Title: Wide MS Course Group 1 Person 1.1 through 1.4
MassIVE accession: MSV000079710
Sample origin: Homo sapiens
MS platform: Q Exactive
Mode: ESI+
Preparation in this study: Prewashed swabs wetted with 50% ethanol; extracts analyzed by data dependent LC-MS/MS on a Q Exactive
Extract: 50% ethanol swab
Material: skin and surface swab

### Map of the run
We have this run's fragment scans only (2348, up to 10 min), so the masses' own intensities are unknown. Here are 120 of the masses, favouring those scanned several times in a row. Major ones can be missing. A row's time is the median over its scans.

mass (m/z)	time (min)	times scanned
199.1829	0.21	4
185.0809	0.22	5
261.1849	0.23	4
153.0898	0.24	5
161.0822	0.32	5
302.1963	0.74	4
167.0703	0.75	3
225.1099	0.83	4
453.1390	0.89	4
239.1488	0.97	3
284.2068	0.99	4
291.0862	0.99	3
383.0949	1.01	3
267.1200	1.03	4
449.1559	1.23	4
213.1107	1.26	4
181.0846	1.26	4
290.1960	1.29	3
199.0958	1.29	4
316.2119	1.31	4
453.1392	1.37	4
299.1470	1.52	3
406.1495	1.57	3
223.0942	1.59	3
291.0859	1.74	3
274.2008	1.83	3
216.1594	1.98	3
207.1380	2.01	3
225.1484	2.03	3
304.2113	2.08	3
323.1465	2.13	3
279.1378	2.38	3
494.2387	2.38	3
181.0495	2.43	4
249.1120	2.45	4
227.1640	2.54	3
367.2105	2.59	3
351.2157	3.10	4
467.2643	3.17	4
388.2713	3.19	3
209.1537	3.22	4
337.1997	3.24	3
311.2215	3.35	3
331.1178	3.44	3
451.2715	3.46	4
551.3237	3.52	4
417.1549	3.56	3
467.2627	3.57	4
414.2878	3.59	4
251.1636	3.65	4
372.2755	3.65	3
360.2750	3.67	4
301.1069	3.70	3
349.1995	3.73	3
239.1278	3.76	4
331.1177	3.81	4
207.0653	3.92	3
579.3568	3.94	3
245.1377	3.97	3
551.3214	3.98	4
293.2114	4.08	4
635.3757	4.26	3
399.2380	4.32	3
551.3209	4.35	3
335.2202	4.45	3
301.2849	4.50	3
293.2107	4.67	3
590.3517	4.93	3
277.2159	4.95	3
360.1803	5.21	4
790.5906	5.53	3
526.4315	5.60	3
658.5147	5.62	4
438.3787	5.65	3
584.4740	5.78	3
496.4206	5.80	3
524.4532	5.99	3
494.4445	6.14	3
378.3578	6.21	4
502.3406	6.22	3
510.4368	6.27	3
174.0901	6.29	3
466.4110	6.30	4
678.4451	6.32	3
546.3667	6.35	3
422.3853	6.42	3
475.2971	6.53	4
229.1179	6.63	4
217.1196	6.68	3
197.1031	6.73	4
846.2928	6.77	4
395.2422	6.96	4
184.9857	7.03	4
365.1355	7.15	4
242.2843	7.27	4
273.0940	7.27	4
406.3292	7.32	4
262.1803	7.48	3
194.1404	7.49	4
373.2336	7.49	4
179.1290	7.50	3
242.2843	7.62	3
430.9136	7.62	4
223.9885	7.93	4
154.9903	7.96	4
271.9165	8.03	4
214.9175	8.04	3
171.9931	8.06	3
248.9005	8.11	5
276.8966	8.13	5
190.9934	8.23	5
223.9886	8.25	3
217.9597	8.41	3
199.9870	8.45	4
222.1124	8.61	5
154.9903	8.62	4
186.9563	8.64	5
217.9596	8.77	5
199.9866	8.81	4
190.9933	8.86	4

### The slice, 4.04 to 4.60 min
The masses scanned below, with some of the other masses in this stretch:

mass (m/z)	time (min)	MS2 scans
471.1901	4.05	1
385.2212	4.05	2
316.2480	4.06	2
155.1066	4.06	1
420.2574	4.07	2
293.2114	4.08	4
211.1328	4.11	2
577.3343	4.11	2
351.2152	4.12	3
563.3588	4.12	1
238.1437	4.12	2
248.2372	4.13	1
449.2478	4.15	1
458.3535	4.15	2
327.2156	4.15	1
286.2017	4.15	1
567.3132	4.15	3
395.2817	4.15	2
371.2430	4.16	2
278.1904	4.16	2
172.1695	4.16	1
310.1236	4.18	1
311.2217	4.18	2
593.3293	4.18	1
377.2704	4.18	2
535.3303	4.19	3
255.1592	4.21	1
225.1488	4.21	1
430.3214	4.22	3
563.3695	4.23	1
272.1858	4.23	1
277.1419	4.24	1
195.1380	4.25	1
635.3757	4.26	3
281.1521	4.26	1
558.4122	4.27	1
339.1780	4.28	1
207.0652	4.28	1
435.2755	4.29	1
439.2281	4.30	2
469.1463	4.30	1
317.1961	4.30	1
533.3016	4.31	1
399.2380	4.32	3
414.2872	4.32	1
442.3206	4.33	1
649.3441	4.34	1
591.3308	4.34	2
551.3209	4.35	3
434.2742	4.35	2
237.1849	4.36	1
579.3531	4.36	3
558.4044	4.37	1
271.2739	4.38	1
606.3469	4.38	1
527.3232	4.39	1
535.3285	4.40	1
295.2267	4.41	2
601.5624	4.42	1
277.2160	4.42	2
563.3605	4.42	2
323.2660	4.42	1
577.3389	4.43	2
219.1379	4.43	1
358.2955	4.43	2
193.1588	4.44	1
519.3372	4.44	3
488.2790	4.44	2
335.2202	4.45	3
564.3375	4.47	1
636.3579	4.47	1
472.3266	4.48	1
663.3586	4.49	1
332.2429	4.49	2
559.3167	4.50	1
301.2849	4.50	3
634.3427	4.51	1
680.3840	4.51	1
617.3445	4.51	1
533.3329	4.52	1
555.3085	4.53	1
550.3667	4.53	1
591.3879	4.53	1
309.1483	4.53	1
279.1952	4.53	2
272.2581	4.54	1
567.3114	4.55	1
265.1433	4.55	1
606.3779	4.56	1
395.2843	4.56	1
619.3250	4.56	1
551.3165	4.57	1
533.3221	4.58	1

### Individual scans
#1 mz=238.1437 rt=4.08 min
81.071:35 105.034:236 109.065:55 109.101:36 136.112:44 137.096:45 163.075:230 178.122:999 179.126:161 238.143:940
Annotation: Composition C13H20NO3+; not identified further.

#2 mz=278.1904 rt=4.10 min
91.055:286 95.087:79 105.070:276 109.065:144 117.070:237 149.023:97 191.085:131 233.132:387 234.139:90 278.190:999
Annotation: Composition C20H24N+; not identified further.

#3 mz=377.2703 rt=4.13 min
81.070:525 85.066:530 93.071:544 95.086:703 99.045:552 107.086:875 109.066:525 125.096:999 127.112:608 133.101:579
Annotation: Precursor ion composition C23H37O4+; no structure assigned.

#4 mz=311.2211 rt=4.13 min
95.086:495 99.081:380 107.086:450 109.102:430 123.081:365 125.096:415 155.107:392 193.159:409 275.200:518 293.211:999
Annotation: Composition C18H31O4+; not identified further.

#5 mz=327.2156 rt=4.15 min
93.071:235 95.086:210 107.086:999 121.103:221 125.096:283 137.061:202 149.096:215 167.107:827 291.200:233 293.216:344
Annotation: Ion C18H31O5+, likely [M+H]+ of C18H30O5; structure open.

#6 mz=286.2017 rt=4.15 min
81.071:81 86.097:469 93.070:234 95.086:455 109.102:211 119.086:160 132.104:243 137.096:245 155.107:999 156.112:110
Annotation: Composition C15H28NO4+; not identified further. Class: Carboxylic acids and derivatives.

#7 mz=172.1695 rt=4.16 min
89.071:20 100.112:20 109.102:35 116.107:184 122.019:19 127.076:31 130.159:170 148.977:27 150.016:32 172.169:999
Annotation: Ion C10H22NO+, likely [M+H]+ of C10H21NO; structure open.

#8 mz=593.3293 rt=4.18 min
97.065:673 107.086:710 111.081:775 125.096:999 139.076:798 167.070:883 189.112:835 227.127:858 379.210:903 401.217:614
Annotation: Fragments with one fitting formula: 139.076 C8H11O2+, 111.081 C7H11O+, 107.086 C8H11+, 97.065 C6H9O+.

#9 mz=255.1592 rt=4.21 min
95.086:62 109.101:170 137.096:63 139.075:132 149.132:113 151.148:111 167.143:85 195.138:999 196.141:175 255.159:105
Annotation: Composition C14H23O4+; not identified further.

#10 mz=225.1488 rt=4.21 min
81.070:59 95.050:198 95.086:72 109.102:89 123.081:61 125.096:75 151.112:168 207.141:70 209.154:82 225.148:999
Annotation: Composition C13H21O3+; not identified further.

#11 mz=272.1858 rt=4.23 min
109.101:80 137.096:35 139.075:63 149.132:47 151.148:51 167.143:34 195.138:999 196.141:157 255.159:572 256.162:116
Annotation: Composition C14H26NO4+; not identified further.

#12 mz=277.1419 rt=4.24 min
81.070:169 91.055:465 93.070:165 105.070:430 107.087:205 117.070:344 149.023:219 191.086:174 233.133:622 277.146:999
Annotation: Fragments with one fitting formula: 117.070 C9H9+, 105.070 C8H9+, 93.070 C7H9+, 91.055 C7H7+, 81.070 C6H9+.

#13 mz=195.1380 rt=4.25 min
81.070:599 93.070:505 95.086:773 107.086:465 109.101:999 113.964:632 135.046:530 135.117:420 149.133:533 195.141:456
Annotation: Composition C12H19O2+; not identified further.

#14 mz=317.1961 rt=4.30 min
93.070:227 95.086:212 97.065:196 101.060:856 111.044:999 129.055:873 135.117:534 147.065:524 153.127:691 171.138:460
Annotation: Ion C16H29O6+, likely [M+H]+ of C16H28O6; structure open.

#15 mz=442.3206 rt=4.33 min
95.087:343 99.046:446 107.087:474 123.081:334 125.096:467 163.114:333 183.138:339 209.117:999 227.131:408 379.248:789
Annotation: Unassigned.

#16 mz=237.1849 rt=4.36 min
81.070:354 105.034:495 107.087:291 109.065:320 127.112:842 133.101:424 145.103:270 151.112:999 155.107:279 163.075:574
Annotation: Ion C15H25O2+, likely [M+H]+ of C15H24O2; structure open.

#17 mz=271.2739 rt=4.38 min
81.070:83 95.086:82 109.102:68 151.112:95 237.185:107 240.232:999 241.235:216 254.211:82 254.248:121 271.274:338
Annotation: Ion C16H35N2O+, likely [M+H]+ of C16H34N2O; structure open.
Chance of each structure for C16H34N2O [M+H]+:
N-[3-(methylamino)propyl]dodecanamide, CCCCCCCCCCCC(=O)NCCCNC, p=0.25
none of these, p=0.75

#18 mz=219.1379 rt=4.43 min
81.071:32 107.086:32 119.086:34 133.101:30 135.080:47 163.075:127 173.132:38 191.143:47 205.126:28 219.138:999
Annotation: Composition C14H19O2+; not identified further.

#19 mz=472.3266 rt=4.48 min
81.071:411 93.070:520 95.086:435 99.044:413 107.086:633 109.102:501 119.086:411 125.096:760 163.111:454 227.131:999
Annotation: Fragments with one fitting formula: 109.102 C8H13+, 107.086 C8H11+, 99.044 C5H7O2+, 95.086 C7H11+, 93.070 C7H9+. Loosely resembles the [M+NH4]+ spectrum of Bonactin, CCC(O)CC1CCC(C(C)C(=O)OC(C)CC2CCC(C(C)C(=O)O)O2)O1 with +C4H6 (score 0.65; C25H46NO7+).

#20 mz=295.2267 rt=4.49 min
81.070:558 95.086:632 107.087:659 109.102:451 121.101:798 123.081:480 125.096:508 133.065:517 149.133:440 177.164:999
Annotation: Ion C18H31O3+, likely [M+H]+ of C18H30O3; structure open.

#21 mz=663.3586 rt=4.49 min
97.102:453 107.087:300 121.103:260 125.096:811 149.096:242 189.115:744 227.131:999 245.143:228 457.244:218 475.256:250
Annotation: Composition C32H55O14+; not identified further. This ion alone may not settle the call. Some main peaks are unassigned, so the spectrum may be mixed.

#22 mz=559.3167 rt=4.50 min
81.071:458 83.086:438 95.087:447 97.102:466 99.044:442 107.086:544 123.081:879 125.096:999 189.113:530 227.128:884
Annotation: Fragments with one fitting formula: 107.086 C8H11+, 99.044 C5H7O2+, 97.102 C7H13+, 83.086 C6H11+, 81.071 C6H9+. Formula candidates: C34H43N2O5+, score 0.57.

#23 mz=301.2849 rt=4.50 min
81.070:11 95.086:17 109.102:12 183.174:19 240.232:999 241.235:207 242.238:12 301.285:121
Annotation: Likely lauramidopropyl dimethylamine oxide, CCCCCCCCCCCC(=O)NCCC[N+](C)(C)[O-] or a close isomer (C17H36N2O2, [M+H]+). Class: Fatty Acyls.

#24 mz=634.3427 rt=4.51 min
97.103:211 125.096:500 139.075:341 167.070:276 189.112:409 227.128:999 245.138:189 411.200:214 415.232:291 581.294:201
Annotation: Ion formula probably C30H52NO13+.

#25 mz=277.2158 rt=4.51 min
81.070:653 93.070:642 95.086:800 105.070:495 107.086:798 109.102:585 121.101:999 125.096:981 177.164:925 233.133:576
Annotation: Elutes with scan 20, and together they fit one molecule, C18H30O3, as [M+H]+ there and [M+H-H2O]+ here. So this ion is probably C18H29O2+.

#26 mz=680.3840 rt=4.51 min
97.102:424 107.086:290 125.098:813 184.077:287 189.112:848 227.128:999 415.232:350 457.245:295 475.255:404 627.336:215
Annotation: Composition C32H58NO14+; not identified further.

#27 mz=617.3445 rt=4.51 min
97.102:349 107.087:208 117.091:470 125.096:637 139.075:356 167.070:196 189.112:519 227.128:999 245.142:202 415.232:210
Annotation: Fragments with one fitting formula: 117.091 C6H13O2+, 97.102 C7H13+.

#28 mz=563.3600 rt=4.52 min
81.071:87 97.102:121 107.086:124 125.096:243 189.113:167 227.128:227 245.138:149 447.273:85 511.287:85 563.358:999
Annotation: Fragments with one fitting formula: 107.086 C8H11+, 97.102 C7H13+, 81.071 C6H9+.

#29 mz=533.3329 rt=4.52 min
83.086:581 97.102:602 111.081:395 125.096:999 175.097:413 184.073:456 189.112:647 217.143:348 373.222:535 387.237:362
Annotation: Fragments with one fitting formula: 111.081 C7H11O+, 97.102 C7H13+, 83.086 C6H11+. Formula candidates: C28H45N4O6+, score 0.14.

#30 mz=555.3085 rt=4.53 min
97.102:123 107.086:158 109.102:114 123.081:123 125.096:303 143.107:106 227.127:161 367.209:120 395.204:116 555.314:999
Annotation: Fragments with one fitting formula: 143.107 C8H15O2+, 109.102 C8H13+, 107.086 C8H11+, 97.102 C7H13+.

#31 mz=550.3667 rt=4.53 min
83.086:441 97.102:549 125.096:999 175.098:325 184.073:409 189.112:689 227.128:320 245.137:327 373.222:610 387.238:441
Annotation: Fragments with one fitting formula: 97.102 C7H13+, 83.086 C6H11+.

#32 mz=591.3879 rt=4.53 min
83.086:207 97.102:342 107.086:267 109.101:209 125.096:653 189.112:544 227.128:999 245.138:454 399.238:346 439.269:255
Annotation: Fragments with one fitting formula: 109.101 C8H13+, 107.086 C8H11+, 97.102 C7H13+, 83.086 C6H11+. Formula candidates: C34H55O8+, score 0.75. If right, neutral C34H54O8, [M+H]+.

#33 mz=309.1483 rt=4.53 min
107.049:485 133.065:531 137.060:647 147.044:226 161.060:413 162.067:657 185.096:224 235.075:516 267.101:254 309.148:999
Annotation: Composition C20H21O3+; not identified further.

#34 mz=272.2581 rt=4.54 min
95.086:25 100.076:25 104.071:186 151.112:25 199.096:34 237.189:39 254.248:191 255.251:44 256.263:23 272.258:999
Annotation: Losses from the precursor: H2O to 254.248. Ion formula probably C16H34NO2+. A better scan would help confirm this.

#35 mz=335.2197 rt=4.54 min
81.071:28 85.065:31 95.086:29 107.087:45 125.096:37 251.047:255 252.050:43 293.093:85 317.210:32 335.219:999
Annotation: Losses from the precursor: H2O to 317.210. Composition C18H32NaO4+; not identified further. This ion alone may not settle the call.

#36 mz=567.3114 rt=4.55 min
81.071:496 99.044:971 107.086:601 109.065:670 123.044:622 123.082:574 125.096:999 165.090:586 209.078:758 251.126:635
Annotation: Fragments with one fitting formula: 109.065 C7H9O+, 107.086 C8H11+, 99.044 C5H7O2+.

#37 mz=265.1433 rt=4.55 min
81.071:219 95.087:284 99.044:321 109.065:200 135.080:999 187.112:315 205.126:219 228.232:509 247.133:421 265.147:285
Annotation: Losses from the precursor: H2O to 247.133. Composition C15H21O4+; not identified further.

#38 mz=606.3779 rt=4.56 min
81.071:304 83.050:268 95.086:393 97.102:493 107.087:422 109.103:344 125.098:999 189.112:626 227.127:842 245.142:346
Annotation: Fragments with one fitting formula: 97.102 C7H13+, 95.086 C7H11+.

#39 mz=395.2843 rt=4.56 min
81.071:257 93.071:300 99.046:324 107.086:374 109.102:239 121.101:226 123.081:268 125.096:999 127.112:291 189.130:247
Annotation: Fragments with one fitting formula: 127.112 C8H15O+, 121.101 C9H13+, 109.102 C8H13+, 107.086 C8H11+.

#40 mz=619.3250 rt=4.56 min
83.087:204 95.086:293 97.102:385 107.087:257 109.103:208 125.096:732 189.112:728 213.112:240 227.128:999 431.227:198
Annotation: Fragments with one fitting formula: 97.102 C7H13+, 95.086 C7H11+.

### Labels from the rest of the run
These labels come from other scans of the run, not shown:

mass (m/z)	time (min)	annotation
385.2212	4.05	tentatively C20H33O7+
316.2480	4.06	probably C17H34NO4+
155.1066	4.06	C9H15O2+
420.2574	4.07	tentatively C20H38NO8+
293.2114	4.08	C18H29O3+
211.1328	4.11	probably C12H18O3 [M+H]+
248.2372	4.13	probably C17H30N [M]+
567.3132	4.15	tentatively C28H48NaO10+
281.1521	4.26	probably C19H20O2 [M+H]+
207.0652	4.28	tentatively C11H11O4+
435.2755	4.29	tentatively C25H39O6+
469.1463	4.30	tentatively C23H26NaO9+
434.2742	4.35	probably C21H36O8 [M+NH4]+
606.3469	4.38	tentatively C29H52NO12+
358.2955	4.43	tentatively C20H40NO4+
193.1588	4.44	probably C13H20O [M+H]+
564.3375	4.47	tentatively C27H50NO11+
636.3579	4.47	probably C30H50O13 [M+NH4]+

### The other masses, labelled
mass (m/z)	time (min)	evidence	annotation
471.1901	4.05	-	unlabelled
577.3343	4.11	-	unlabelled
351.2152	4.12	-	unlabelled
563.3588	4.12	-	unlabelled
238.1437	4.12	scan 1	C13H20NO3+
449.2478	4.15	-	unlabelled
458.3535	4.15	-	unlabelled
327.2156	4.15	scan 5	probably C18H30O5 [M+H]+
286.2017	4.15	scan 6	C15H28NO4+
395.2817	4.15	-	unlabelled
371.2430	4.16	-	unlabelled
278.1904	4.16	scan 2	C20H24N+
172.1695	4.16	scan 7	probably C10H21NO [M+H]+
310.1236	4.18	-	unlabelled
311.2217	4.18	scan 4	C18H31O4+
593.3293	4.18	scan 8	unlabelled
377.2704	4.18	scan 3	C23H37O4+
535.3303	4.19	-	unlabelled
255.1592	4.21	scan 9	C14H23O4+
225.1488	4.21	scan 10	C13H21O3+
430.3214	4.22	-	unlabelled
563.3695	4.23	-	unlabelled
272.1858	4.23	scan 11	C14H26NO4+
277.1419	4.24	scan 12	unlabelled
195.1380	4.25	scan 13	C12H19O2+
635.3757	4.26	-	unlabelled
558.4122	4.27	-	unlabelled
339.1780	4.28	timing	probably [M+Na]+ of the molecule that gives 317.1961 (C16H28O6)
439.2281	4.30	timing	probably [M+Na]+ of the molecule that gives 434.2742 (C21H36O8)
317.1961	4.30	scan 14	probably C16H28O6 [M+H]+
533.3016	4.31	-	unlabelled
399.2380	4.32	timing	probably [M+H-H2O]+ of the molecule that gives 434.2742 (C21H36O8)
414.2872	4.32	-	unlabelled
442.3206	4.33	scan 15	unlabelled
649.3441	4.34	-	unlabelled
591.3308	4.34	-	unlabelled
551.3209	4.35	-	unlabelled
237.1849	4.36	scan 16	probably C15H24O2 [M+H]+
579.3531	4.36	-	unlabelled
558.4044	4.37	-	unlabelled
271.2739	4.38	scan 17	probably C16H34N2O [M+H]+
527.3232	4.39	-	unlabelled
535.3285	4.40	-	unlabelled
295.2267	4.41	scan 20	probably C18H30O3 [M+H]+
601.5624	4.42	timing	probably [2M+H]+ of the molecule that gives 301.2849 (likely lauramidopropyl dimethylamine oxide or an isomer), usually a lab contaminant
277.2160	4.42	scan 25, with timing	probably [M+H-H2O]+ of the molecule that gives 295.2267 (C18H30O3)
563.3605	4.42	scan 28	unlabelled
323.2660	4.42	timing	probably [M+Na]+ of the molecule that gives 301.2849 (likely lauramidopropyl dimethylamine oxide or an isomer), usually a lab contaminant
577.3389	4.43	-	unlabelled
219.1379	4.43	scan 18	C14H19O2+
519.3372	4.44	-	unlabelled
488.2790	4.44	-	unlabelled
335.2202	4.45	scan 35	probably C18H32NaO4+
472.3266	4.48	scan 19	unlabelled
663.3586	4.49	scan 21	probably C32H55O14+ (the spectrum may be mixed)
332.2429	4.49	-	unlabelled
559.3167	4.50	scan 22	unlabelled
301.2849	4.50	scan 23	likely lauramidopropyl dimethylamine oxide or an isomer, C17H36N2O2 [M+H]+, usually a lab contaminant
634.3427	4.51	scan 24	tentatively C30H52NO13+
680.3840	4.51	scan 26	C32H58NO14+
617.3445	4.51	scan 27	unlabelled
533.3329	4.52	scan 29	unlabelled
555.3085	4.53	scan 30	unlabelled
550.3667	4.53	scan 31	unlabelled
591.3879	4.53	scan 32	unlabelled
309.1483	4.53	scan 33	C20H21O3+
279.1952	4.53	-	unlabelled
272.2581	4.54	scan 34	tentatively C16H34NO2+
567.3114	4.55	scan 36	unlabelled
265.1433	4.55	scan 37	probably C15H21O4+
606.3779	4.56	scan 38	unlabelled
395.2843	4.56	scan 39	unlabelled
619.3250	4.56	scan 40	unlabelled
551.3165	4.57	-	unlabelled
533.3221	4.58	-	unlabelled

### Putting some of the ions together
- At 4.30 min, 2 masses probably come from one molecule, C16H28O6: 317.1961 [M+H]+ and 339.1780 [M+Na]+.
- At 4.35 min, 3 masses probably come from one molecule, C21H36O8: 434.2742 [M+NH4]+, 439.2281 [M+Na]+ and 399.2380 [M+H-H2O]+.
- At 4.41 min, 2 masses probably come from one molecule, C18H30O3: 295.2267 [M+H]+ and 277.2160 [M+H-H2O]+.
- At 4.50 min, 3 masses probably come from one molecule, likely lauramidopropyl dimethylamine oxide or an isomer (C17H36N2O2), usually a lab contaminant: 301.2849 [M+H]+, 323.2660 [M+Na]+ and 601.5624 [2M+H]+.